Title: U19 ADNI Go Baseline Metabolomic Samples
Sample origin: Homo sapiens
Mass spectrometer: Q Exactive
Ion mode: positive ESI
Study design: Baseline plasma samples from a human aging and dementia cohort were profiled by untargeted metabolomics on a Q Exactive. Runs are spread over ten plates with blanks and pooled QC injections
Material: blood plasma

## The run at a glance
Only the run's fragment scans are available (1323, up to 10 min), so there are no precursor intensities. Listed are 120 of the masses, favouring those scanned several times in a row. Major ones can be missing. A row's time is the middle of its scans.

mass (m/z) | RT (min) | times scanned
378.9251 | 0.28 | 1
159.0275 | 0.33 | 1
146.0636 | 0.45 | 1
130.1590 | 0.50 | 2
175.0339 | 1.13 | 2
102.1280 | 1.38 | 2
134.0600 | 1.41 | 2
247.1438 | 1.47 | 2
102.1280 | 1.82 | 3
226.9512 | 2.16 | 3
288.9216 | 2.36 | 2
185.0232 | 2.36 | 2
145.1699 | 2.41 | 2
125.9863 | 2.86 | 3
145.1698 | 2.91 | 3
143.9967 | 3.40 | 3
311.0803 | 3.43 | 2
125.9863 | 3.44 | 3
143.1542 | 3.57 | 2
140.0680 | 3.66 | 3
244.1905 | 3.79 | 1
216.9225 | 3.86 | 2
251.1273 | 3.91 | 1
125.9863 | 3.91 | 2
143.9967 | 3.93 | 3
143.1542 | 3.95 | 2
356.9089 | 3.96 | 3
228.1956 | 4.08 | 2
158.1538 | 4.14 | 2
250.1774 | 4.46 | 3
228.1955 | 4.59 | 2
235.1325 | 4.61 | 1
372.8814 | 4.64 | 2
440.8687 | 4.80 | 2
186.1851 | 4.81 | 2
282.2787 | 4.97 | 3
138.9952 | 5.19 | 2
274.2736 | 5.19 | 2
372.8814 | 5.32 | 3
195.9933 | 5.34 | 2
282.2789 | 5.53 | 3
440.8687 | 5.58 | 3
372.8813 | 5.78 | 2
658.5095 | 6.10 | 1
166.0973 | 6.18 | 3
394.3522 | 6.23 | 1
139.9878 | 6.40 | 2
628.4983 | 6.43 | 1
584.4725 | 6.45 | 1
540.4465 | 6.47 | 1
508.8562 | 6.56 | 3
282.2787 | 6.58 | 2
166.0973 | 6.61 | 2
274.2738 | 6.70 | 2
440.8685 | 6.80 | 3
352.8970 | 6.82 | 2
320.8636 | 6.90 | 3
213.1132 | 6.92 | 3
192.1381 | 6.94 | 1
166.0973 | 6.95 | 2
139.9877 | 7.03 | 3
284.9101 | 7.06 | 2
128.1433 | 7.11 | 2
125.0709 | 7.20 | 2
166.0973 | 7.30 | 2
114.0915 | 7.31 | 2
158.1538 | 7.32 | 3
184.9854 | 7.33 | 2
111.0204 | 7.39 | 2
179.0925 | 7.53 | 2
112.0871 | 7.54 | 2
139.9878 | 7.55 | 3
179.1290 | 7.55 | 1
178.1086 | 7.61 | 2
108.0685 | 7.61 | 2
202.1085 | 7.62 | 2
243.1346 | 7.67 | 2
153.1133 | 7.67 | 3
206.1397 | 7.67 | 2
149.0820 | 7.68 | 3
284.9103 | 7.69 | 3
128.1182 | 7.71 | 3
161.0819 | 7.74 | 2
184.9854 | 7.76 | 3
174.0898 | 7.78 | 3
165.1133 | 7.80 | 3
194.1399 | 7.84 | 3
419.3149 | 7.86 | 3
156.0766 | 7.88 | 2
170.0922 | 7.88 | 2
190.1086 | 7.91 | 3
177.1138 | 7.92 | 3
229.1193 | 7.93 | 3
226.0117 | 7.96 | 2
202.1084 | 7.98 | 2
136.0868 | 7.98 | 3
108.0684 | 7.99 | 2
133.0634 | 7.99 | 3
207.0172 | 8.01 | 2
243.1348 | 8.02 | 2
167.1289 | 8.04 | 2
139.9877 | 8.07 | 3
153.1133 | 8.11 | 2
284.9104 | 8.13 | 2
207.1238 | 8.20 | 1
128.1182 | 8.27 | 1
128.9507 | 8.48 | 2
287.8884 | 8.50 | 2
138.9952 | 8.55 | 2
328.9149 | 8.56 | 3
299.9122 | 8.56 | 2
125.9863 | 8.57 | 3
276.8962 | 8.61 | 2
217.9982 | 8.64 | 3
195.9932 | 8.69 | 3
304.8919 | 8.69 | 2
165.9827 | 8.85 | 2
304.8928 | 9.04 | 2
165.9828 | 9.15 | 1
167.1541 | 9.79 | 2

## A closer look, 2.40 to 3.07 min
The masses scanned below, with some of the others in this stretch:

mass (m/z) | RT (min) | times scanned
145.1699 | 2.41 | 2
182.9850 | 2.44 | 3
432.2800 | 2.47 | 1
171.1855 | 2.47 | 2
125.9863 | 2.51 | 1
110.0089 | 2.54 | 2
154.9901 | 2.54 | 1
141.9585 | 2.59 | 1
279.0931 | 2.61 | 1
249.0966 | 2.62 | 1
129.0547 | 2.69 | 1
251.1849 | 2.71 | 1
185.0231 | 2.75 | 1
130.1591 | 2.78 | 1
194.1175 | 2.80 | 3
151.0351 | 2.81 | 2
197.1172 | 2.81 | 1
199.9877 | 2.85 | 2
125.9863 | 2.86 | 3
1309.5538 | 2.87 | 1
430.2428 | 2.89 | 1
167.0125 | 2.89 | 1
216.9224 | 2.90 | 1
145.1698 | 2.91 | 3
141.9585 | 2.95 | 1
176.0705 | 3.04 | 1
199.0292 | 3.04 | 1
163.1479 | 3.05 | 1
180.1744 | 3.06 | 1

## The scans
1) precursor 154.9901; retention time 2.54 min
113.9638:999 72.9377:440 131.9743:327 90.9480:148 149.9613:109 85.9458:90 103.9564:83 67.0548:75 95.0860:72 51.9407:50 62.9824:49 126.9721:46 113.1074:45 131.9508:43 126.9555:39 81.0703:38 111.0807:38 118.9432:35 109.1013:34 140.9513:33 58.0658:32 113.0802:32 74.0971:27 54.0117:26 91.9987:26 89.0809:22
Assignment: Likely inorganic or metal-containing ion. Confidence 0.80.

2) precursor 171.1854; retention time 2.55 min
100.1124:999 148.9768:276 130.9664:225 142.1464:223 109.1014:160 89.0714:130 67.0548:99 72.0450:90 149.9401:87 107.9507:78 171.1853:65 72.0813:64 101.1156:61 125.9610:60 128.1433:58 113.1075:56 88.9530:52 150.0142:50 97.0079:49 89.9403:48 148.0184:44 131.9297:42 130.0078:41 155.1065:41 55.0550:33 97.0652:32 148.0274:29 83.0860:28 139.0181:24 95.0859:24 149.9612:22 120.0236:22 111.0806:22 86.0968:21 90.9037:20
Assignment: Likely formula C10H22N2 ([M+H]+, ion C10H23N2+). Confidence 0.86.
Chance of each structure for C10H22N2 [M+H]+:
N,N,N',N'-tetraethylethene-1,2-diamine, CCN(C=CN(CC)CC)CC 0.17
something else 0.83
Peak assignments:
171.1853 precursor
128.1433 C8H18N+ (C2H5N lost)
113.1075 C6H13N2+ (C4H10 lost)
100.1124 C6H14N+ (C4H9N lost)
72.0813 C4H10N+ (C6H13N lost)
67.0548 C5H7+

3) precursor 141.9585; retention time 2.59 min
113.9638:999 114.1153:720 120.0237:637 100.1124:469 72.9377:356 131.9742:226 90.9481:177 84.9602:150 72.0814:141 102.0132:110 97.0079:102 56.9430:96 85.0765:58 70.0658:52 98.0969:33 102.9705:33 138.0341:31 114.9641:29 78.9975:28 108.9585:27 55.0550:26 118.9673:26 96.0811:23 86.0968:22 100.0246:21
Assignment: Likely inorganic or metal-containing ion. Confidence 0.80.

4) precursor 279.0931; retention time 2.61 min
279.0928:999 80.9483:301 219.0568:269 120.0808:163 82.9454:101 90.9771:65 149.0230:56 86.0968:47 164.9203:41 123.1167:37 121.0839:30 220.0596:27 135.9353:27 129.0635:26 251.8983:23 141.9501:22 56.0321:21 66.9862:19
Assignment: By mass alone: 86.0968 C5H12N+. Often a marker: 86.0968 (leucine or isoleucine immonium); isomers are possible.

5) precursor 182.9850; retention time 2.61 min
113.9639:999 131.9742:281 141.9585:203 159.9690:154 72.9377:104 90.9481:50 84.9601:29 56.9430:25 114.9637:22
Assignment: Likely inorganic or metal-containing ion. Confidence 0.80.

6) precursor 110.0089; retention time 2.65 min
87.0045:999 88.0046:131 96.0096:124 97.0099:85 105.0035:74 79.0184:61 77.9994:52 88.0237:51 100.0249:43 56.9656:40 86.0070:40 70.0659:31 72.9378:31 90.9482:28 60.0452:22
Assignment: Likely magnesium adduct ion: MgC3H4NO2+. Confidence 0.94.

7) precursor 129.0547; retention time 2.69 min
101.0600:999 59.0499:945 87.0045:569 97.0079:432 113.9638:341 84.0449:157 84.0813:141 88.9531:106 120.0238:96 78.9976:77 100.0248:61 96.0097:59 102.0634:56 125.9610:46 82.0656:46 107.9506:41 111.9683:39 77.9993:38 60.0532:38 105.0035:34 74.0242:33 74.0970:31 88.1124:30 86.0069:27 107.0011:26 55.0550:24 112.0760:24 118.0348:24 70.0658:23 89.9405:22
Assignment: Precursor loses CO to 101.0600. By mass alone: 101.0600 C5H9O2+.

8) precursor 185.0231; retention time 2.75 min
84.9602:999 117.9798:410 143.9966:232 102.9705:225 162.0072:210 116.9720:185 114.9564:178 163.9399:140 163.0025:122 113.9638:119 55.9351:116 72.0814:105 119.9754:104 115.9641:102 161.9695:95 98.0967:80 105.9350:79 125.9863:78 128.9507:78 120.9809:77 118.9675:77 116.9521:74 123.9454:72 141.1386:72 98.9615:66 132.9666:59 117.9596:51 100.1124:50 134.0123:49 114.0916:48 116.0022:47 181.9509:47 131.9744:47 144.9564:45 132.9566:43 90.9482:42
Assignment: Likely inorganic or metal-containing ion. Confidence 0.80.

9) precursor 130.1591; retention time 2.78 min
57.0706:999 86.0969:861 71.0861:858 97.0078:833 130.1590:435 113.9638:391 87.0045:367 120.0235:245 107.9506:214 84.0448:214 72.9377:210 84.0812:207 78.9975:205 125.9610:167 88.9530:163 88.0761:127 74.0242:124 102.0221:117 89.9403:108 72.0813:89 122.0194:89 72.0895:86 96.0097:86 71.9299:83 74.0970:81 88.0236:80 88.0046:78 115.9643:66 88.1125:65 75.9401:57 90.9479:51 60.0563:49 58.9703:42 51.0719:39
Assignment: Ion formula C8H20N+; adduct and structure open.

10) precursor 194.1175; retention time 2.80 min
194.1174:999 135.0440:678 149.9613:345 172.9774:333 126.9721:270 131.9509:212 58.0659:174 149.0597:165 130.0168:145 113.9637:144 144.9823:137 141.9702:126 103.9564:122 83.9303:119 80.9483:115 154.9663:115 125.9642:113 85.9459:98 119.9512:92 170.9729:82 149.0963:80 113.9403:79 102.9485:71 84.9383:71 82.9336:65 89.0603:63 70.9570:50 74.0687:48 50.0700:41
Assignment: Ion formula C11H16NO2+; adduct and structure open. A better scan would help confirm this. Much of the strong signal is not assigned to this ion.

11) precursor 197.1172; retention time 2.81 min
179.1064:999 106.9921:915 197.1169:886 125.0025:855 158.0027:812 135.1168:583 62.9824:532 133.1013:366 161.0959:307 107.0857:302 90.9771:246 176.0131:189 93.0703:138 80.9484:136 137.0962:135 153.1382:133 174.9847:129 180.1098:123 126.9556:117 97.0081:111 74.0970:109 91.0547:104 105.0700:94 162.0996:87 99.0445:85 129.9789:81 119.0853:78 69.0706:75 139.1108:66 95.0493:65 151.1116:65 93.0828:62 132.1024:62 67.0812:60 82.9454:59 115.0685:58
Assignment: [M+H]+ of C11H16O3, probably Loliolide, CC1(C)CC(O)CC2(C)OC(=O)C=C12. Much of the strong signal is not assigned to this ion.

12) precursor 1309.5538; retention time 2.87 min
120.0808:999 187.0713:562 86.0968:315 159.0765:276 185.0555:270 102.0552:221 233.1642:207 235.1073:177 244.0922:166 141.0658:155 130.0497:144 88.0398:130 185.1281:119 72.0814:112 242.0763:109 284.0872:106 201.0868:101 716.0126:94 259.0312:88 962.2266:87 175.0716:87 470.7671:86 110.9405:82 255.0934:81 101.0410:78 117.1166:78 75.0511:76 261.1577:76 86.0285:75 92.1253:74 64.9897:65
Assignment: By mass alone: 159.0765 C6H11N2O3+, 141.0658 C6H9N2O2+, 130.0497 C5H8NO3+, 120.0808 C8H10N+, 102.0552 C4H8NO2+, 86.0968 C5H12N+. Often a marker: 120.0808 (phenylalanine immonium), 86.0968 (leucine or isoleucine immonium); isomers are possible.

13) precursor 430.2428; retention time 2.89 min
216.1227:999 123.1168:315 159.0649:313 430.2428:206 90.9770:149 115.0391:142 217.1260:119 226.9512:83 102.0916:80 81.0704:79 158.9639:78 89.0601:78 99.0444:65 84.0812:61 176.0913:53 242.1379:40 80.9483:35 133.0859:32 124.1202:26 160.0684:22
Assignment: [M+H]+ of C21H35NO8, probably COC(=O)CCC(=O)OCCN1C(C)(C)CC(OC(=O)CCC(=O)OC)CC1(C)C. Confidence 0.77.
Chance of each structure for C21H35NO8 [M+H]+:
COC(=O)CCC(=O)OCCN1C(C)(C)CC(OC(=O)CCC(=O)OC)CC1(C)C 0.77
something else 0.23
Peak assignments:
430.2428 precursor
242.1379 C12H20NO4+
216.1227 C10H18NO4+
176.0913 C7H14NO4+
159.0649 C7H11O4+ (piece *CCOC(=O)CCC(=O)OC)
123.1168 C9H15+
115.0391 C5H7O3+ (piece *C(=O)CCC(=O)OC)
102.0916 C5H12NO+
99.0444 C5H7O2+
89.0601 C4H9O2+ (piece *CCC(=O)OC)
84.0812 C5H10N+ tetrahydropyridinium (piperidine type)
81.0704 C6H9+

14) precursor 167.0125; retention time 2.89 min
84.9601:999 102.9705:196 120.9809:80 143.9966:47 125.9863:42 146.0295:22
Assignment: Likely inorganic or metal-containing ion. Confidence 0.80.

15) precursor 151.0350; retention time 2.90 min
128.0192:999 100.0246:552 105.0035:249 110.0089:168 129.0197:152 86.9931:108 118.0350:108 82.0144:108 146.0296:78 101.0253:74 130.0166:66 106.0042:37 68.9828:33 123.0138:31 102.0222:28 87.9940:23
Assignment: Likely magnesium adduct ion: MgC5H7N2O2+. Confidence 0.79.

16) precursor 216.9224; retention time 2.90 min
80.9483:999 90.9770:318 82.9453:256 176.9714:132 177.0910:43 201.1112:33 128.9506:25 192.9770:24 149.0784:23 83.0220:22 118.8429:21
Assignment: Likely salt cluster ion: C2O2ClF3Na3+. Confidence 0.97.

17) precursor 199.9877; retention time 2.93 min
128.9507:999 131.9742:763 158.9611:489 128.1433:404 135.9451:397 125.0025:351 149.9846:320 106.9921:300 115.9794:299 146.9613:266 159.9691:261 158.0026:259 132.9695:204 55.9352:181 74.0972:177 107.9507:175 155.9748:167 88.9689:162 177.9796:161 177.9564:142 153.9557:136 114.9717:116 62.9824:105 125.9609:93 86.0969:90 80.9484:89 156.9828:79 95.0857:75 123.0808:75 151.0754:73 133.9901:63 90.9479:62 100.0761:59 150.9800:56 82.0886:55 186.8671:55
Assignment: Likely inorganic or metal-containing ion. Confidence 0.80.

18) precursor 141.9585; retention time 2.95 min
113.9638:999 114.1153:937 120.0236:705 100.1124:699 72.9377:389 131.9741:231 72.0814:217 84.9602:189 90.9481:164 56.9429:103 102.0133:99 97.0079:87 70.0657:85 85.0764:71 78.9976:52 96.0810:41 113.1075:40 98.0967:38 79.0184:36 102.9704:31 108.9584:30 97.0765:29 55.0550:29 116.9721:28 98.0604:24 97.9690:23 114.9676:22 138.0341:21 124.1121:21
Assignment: Likely inorganic or metal-containing ion. Confidence 0.80.

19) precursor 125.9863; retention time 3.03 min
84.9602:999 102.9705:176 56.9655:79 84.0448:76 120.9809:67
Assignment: Likely calcium adduct ion: CaC3H4NO2+. Confidence 0.65.

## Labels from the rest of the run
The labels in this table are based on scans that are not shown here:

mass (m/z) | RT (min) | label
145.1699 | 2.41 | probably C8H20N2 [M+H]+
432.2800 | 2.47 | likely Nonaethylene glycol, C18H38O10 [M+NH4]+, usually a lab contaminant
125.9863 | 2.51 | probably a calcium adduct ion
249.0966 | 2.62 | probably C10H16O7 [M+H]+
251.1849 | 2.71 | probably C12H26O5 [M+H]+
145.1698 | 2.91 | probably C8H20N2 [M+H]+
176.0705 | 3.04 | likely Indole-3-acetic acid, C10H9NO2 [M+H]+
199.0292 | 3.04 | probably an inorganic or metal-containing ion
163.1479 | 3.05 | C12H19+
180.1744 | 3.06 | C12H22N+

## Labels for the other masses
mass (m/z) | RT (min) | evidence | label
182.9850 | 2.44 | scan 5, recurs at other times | probably an inorganic or metal-containing ion (perhaps background, or a peak's tail)
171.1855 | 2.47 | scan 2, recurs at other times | probably C10H22N2 [M+H]+ (perhaps background, or a peak's tail)
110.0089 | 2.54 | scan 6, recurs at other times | probably a magnesium adduct ion (perhaps background, or a peak's tail)
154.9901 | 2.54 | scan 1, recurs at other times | probably an inorganic or metal-containing ion (perhaps background, or a peak's tail)
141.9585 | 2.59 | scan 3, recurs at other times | probably an inorganic or metal-containing ion (perhaps background, or a peak's tail)
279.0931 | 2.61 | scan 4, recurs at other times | unknown (perhaps background, or a peak's tail)
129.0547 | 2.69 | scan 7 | unknown
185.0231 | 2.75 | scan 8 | probably an inorganic or metal-containing ion
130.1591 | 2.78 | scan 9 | probably C8H20N+
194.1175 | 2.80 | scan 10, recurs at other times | probably C11H16NO2+ (the spectrum may be mixed) (perhaps background, or a peak's tail)
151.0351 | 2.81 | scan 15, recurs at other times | probably a magnesium adduct ion (perhaps background, or a peak's tail)
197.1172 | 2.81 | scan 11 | likely Loliolide, C11H16O3 [M+H]+ (the spectrum may be mixed)
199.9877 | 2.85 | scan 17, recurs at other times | probably an inorganic or metal-containing ion (perhaps background, or a peak's tail)
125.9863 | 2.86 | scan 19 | probably a calcium adduct ion
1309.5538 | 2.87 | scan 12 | unknown
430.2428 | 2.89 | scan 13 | likely COC(=O)CCC(=O)OCCN1C(C)(C)CC(OC(=O)CCC(=O)OC)CC1(C)C, C21H35NO8 [M+H]+, usually a lab contaminant
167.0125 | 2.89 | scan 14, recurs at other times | probably an inorganic or metal-containing ion (perhaps background, or a peak's tail)
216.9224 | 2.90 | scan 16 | probably a salt cluster ion
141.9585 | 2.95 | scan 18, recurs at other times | probably an inorganic or metal-containing ion (perhaps background, or a peak's tail)